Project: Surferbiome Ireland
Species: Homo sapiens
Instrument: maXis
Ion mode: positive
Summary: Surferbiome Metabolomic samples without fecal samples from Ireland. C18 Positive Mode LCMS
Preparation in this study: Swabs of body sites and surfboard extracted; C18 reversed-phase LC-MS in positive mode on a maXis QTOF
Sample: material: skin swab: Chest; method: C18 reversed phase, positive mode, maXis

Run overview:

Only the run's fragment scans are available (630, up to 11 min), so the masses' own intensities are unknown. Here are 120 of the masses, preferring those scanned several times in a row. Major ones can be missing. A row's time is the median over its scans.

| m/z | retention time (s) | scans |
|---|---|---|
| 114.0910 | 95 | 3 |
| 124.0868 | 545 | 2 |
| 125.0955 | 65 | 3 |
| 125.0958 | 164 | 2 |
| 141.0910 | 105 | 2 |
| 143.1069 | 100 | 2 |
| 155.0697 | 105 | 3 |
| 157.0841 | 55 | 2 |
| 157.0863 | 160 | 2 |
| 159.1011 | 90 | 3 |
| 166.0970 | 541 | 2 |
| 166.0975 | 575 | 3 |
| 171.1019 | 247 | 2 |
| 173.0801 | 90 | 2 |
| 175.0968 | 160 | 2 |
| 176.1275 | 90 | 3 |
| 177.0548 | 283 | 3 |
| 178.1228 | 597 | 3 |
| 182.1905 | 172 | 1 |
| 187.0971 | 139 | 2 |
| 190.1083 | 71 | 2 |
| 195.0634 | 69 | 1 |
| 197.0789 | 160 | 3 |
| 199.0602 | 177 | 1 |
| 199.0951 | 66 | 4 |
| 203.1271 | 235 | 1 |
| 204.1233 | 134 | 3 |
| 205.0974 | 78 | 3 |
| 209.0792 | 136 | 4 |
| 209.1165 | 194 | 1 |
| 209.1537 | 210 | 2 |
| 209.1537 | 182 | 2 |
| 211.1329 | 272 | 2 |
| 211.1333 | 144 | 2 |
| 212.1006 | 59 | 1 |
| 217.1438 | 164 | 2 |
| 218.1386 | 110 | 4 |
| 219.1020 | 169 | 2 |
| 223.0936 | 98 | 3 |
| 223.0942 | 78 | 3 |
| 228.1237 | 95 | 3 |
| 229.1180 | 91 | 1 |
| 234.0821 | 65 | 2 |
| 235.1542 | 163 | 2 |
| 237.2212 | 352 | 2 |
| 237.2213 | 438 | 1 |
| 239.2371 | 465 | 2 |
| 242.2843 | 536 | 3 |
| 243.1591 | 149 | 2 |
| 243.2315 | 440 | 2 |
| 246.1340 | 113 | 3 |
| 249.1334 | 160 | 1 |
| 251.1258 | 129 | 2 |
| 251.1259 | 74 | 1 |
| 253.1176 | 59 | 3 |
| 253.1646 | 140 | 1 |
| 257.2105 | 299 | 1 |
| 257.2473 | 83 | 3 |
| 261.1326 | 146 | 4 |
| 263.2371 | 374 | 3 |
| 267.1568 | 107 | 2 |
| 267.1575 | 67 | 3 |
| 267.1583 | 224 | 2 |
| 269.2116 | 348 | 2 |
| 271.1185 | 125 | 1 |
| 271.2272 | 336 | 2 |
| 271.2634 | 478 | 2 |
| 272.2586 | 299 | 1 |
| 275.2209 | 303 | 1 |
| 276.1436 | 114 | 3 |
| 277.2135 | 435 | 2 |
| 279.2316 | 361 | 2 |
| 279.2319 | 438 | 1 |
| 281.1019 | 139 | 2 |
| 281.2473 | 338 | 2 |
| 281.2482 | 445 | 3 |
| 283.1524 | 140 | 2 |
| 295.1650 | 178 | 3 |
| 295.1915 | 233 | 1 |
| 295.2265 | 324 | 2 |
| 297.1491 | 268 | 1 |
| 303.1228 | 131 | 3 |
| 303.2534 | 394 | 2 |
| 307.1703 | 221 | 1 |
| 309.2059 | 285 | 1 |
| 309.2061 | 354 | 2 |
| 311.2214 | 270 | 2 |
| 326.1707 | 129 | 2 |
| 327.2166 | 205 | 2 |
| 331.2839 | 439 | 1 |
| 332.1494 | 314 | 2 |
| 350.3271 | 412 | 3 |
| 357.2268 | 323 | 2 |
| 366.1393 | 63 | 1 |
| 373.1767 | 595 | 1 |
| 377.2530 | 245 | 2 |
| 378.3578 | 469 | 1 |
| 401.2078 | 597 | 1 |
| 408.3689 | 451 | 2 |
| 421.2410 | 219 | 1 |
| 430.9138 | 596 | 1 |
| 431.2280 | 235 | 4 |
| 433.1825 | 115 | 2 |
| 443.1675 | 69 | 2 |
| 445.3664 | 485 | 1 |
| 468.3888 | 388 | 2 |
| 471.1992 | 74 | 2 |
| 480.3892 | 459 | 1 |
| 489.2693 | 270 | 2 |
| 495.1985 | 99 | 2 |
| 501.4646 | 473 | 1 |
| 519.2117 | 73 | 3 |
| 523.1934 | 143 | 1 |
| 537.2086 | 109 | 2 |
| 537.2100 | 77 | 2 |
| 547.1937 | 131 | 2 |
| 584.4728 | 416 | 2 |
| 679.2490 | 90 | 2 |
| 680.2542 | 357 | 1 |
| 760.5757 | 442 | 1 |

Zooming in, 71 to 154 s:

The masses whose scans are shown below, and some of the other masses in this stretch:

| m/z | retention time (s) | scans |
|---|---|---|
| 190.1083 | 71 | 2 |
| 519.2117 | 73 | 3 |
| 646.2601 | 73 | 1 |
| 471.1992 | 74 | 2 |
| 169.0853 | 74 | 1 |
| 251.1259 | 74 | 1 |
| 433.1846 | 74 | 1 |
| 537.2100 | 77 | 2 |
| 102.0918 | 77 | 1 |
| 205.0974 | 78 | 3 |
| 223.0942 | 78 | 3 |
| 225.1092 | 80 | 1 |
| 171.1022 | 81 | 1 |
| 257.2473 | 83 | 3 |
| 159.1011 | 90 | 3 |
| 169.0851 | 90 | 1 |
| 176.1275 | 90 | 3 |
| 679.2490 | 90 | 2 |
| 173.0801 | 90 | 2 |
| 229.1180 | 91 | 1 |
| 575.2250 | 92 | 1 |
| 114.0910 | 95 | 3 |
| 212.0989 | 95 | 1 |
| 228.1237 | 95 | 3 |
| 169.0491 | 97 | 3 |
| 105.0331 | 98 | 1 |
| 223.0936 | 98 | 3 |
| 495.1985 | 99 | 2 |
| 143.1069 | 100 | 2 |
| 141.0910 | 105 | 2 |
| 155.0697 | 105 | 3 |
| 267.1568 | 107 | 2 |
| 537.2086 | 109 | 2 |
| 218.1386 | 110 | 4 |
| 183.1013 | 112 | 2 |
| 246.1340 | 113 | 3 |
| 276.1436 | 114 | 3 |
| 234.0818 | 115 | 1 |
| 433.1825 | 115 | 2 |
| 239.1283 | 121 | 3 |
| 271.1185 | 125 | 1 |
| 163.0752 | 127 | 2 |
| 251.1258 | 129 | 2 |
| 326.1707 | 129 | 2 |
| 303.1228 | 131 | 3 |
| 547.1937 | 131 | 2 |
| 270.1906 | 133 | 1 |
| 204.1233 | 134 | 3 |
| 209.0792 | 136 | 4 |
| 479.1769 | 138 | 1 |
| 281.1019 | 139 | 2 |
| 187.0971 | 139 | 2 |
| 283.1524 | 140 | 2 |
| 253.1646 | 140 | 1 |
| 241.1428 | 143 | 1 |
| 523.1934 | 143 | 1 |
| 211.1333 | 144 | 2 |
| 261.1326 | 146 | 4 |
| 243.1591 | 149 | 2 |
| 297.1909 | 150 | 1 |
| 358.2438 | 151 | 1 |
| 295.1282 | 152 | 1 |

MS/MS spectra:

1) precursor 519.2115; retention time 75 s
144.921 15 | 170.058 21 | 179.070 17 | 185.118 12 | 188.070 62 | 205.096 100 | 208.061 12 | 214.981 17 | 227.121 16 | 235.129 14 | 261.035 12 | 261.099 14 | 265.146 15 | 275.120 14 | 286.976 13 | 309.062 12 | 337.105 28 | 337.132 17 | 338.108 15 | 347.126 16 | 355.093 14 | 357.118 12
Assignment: Candidate ion formulas, none certain: C27H32N2NaO7+ 0.09.

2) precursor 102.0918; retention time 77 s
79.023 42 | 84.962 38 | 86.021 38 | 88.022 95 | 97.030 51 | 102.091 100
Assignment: Best ion formula, uncertain: C5H12NO+. A better scan would help confirm this. Much of the strong signal is not assigned to this ion.

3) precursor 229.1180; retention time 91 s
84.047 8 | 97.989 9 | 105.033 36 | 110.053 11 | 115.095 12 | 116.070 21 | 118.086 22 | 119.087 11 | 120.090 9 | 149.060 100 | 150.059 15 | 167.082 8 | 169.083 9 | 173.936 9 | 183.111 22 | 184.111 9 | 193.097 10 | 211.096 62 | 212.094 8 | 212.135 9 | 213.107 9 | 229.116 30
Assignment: Precursor loses 2 H2O to 193.097. By mass alone: 118.086 C5H12NO2+, 116.070 C5H10NO2+.

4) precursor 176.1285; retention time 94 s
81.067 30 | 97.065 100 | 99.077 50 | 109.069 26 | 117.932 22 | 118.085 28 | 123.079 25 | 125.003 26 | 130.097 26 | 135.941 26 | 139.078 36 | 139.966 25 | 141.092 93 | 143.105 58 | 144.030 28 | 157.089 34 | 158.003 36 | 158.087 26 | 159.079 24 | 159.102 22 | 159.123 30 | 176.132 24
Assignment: The ion is C8H18NO3+. Much of the strong signal is not assigned to this ion.

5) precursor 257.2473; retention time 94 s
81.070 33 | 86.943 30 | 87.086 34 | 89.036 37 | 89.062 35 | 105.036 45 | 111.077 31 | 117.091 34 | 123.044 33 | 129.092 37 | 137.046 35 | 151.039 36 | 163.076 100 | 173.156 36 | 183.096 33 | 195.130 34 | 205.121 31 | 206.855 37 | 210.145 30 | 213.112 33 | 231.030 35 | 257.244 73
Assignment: By mass alone: 117.091 C6H13O2+.

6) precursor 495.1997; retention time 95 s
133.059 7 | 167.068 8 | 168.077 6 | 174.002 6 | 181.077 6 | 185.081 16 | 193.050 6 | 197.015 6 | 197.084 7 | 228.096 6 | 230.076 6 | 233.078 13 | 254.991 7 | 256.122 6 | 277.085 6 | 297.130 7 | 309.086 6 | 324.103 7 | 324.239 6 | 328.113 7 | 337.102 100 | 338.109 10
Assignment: No annotation.

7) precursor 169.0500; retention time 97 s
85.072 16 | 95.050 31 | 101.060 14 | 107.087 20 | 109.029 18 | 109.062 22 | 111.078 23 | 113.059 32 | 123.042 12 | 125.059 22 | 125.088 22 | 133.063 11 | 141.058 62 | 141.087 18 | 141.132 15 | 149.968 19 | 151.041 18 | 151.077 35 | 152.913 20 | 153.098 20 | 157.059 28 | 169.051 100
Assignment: Ion C8H9O4+, likely [M+H]+ of C8H8O4; structure open.

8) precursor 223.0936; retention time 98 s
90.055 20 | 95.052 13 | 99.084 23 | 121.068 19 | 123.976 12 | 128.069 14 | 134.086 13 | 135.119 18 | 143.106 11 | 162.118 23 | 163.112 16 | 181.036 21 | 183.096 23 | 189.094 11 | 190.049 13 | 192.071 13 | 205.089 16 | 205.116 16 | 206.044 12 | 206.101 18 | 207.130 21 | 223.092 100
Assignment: By mass alone: 90.055 C3H8NO2+.

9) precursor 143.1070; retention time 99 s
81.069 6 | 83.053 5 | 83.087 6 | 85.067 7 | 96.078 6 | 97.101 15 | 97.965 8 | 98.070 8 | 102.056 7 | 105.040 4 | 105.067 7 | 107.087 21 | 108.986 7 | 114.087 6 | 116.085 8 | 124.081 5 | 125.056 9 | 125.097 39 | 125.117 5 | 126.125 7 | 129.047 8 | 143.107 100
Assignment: The ion is C8H15O2+.

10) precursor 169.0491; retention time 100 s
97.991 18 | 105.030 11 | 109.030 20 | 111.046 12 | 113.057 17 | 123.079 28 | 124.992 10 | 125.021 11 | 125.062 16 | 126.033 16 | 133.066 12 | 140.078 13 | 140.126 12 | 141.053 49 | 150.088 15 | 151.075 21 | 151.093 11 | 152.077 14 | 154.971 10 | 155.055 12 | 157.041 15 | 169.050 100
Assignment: The ion is C8H9O4+. A better scan would help confirm this.

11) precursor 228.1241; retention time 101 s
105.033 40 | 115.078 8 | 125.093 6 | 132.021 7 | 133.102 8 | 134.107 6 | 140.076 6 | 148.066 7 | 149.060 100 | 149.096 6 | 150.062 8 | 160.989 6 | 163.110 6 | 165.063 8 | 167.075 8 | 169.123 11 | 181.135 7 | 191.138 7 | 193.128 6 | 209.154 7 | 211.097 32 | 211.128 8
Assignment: Best ion formula, uncertain: C11H18NO4+.
Annotated peaks: 211.097 C11H15O4+ loss of NH3; 169.123 C10H17O2+ loss of CHNO2; 149.096 C10H13O+ loss of CH5NO3; 149.060 C9H9O2+; 105.033 C7H5O+
Candidates for C11H14O4 [M+NH4]+, with the chance of each: 2-(2-Hydroxyethoxy)ethyl benzoate, O=C(OCCOCCO)c1ccccc1: 0.20; none of these: 0.80

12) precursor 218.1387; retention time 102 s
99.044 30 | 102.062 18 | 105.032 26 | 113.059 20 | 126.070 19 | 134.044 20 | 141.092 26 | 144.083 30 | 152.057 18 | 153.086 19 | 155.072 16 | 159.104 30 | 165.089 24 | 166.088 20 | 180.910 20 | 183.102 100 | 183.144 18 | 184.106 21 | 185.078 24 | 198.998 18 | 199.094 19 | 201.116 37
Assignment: The ion is C10H20NO4+. Much of the strong signal is not assigned to this ion.

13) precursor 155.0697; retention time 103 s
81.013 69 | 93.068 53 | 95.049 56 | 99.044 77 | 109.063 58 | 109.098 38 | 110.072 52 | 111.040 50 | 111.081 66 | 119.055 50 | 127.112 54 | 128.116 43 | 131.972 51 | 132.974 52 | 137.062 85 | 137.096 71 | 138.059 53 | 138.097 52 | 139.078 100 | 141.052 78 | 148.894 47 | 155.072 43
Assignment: The ion is C8H11O3+. A better scan would help confirm this. Much of the strong signal is not assigned to this ion.

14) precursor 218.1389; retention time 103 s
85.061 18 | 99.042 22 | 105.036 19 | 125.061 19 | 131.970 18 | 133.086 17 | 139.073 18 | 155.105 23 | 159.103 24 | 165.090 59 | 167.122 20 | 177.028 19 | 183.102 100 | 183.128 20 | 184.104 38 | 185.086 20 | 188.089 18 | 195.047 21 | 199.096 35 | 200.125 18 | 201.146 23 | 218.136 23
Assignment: The ion is C10H20NO4+. Much of the strong signal is not assigned to this ion.

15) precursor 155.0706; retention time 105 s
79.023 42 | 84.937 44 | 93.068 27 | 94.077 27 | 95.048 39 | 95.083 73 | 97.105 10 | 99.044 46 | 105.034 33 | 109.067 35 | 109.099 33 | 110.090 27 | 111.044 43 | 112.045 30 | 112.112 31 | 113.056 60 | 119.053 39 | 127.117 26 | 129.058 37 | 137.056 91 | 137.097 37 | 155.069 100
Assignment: Precursor loses C2H4O2 to 95.048. By mass alone: 99.044 C5H7O2+.

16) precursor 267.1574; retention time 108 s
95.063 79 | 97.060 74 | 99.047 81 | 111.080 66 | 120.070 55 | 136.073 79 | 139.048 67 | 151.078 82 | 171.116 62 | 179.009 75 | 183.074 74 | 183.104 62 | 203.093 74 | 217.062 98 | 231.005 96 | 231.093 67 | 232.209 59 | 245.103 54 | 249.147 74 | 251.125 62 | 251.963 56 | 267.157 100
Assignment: Best ion formula, uncertain: C13H24NaO4+. A better scan would help confirm this. Much of the strong signal is not assigned to this ion.

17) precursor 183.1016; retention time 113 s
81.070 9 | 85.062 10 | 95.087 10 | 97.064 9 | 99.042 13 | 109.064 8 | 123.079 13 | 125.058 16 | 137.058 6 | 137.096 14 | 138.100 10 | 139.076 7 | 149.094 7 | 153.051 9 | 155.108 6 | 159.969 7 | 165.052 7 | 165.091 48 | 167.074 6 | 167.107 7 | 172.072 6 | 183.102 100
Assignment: The ion is C10H15O3+. A better scan would help confirm this.

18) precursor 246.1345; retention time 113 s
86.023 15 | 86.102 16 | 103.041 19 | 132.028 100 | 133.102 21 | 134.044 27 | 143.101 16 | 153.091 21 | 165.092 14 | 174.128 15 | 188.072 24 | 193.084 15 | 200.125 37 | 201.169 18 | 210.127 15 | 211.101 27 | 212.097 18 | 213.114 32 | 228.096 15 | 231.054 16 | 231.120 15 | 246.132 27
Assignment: Best ion formula, uncertain: C11H20NO5+. Much of the strong signal is not assigned to this ion.

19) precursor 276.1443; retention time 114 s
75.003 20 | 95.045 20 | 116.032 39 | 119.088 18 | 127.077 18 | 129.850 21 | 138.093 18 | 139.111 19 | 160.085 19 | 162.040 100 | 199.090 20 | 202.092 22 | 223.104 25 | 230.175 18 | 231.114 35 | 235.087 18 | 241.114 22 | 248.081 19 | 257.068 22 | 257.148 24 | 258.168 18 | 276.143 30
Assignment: Best ion formula, uncertain: C12H22NO6+. The call may need more than this one scan. Much of the strong signal is not assigned to this ion.

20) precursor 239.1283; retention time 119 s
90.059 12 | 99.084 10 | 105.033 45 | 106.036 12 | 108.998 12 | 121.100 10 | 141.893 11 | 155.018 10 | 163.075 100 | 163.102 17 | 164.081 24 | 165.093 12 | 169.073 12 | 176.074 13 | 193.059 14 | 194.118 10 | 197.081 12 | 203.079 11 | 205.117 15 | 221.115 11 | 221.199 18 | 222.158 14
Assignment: Ion C13H19O4+, likely [M+H]+ of C13H18O4; structure open.

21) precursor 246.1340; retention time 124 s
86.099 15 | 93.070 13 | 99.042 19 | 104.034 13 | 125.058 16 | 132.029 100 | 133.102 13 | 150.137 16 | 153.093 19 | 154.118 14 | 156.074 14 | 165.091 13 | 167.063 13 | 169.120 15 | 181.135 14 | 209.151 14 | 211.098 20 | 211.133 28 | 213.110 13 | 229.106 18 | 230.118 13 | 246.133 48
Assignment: Best ion formula, uncertain: C11H20NO5+. Much of the strong signal is not assigned to this ion.

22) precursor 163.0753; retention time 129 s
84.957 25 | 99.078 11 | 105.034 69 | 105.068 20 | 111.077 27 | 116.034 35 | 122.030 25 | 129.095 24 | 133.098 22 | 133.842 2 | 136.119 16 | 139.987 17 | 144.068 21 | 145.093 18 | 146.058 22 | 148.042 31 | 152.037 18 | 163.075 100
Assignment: Ion C10H11O2+, likely [M+H]+ of C10H10O2; structure open. Much of the strong signal is not assigned to this ion.

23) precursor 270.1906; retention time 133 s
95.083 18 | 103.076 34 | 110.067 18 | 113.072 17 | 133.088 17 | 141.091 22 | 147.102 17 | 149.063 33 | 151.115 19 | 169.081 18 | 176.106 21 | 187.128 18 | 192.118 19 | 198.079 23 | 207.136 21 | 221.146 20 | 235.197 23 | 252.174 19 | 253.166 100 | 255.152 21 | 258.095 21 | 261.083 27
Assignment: No annotation.

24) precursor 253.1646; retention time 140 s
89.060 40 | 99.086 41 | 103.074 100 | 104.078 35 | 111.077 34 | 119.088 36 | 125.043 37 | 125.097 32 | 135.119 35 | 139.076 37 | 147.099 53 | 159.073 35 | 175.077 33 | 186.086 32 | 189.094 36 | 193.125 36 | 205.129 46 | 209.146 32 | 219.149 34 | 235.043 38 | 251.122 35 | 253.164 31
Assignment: By mass alone: 125.097 C8H13O+, 89.060 C4H9O2+. Often a marker: 89.060 (polyethylene glycol unit); isomers are possible.

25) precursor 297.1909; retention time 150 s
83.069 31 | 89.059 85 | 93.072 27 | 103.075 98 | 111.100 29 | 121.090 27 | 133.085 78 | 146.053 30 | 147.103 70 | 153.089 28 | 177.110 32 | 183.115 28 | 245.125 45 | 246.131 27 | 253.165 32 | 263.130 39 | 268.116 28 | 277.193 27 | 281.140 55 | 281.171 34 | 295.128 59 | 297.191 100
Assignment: Best ion formula, uncertain: C13H29O7+. Much of the strong signal is not assigned to this ion.

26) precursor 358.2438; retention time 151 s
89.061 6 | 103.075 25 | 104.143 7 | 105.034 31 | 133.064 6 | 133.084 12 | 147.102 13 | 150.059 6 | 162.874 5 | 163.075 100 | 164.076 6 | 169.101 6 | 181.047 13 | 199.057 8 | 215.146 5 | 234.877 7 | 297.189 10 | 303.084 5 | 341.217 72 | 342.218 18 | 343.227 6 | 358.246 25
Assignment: Precursor loses NH3 to 341.217. By mass alone: 147.102 C7H15O3+.

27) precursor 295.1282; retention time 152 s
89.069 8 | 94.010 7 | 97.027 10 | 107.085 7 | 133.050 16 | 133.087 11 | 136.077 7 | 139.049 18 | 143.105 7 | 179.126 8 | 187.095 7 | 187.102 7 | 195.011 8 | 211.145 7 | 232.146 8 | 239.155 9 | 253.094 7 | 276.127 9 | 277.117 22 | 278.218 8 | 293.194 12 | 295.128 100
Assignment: Precursor loses H2O to 277.117. By mass alone: 139.049 C6H7N2O2+, 107.085 C8H11+.

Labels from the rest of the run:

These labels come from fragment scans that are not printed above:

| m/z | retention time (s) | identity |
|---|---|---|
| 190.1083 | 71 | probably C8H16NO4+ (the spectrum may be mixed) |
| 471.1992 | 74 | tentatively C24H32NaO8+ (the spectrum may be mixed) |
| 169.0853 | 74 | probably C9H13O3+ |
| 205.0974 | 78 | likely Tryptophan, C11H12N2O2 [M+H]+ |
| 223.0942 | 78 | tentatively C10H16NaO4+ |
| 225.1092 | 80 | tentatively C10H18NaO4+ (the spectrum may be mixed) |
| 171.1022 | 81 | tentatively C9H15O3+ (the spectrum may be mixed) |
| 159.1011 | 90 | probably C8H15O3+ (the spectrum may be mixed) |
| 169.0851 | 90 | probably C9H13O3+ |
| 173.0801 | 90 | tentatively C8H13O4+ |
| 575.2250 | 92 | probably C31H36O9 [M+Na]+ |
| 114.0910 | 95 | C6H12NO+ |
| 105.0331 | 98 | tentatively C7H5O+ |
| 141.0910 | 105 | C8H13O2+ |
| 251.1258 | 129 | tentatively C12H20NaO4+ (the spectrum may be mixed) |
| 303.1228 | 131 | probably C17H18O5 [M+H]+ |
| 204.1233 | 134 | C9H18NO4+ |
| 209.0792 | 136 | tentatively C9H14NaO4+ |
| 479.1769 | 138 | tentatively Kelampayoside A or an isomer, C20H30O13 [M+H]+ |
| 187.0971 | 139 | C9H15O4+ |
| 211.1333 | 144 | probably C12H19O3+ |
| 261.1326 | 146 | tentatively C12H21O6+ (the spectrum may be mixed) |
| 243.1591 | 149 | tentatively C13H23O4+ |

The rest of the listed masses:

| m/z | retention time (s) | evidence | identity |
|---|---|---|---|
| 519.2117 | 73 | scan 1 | unassigned |
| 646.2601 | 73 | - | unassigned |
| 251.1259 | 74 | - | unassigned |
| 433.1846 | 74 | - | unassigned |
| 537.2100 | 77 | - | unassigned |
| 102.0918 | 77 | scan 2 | tentatively C5H12NO+ (the spectrum may be mixed) |
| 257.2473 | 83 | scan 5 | unassigned |
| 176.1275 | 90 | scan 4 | probably C8H18NO3+ (the spectrum may be mixed) |
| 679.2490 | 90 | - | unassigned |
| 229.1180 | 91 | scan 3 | unassigned |
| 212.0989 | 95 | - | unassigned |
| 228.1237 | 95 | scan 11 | tentatively C11H18NO4+ |
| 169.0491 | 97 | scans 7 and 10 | probably C8H8O4 [M+H]+ |
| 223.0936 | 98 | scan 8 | unassigned |
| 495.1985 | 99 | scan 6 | unassigned |
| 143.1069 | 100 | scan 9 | probably C8H15O2+ |
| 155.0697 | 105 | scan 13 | probably C8H11O3+ (the spectrum may be mixed) |
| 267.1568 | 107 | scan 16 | tentatively C13H24NaO4+ (the spectrum may be mixed) |
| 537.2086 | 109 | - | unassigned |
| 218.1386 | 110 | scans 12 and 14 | probably C10H20NO4+ (the spectrum may be mixed) |
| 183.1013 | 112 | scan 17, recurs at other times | probably C10H15O3+ (perhaps background, or a peak's tail) |
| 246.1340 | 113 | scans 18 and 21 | tentatively C11H20NO5+ (the spectrum may be mixed) |
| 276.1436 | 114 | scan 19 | tentatively C12H22NO6+ (the spectrum may be mixed) |
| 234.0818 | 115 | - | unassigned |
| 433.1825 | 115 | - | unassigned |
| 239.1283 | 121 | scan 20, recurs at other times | probably C13H18O4 [M+H]+ (perhaps background, or a peak's tail) |
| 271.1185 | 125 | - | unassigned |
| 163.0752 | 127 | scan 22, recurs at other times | probably C10H10O2 [M+H]+ (the spectrum may be mixed) (perhaps background, or a peak's tail) |
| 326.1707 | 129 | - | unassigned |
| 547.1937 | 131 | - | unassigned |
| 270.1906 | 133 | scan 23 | unassigned |
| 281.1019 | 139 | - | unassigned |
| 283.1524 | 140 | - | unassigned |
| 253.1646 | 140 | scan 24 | unassigned |
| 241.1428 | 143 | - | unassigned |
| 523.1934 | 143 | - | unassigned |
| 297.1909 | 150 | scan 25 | tentatively C13H29O7+ (the spectrum may be mixed) |
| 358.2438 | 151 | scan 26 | unassigned |
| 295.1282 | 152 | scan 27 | unassigned |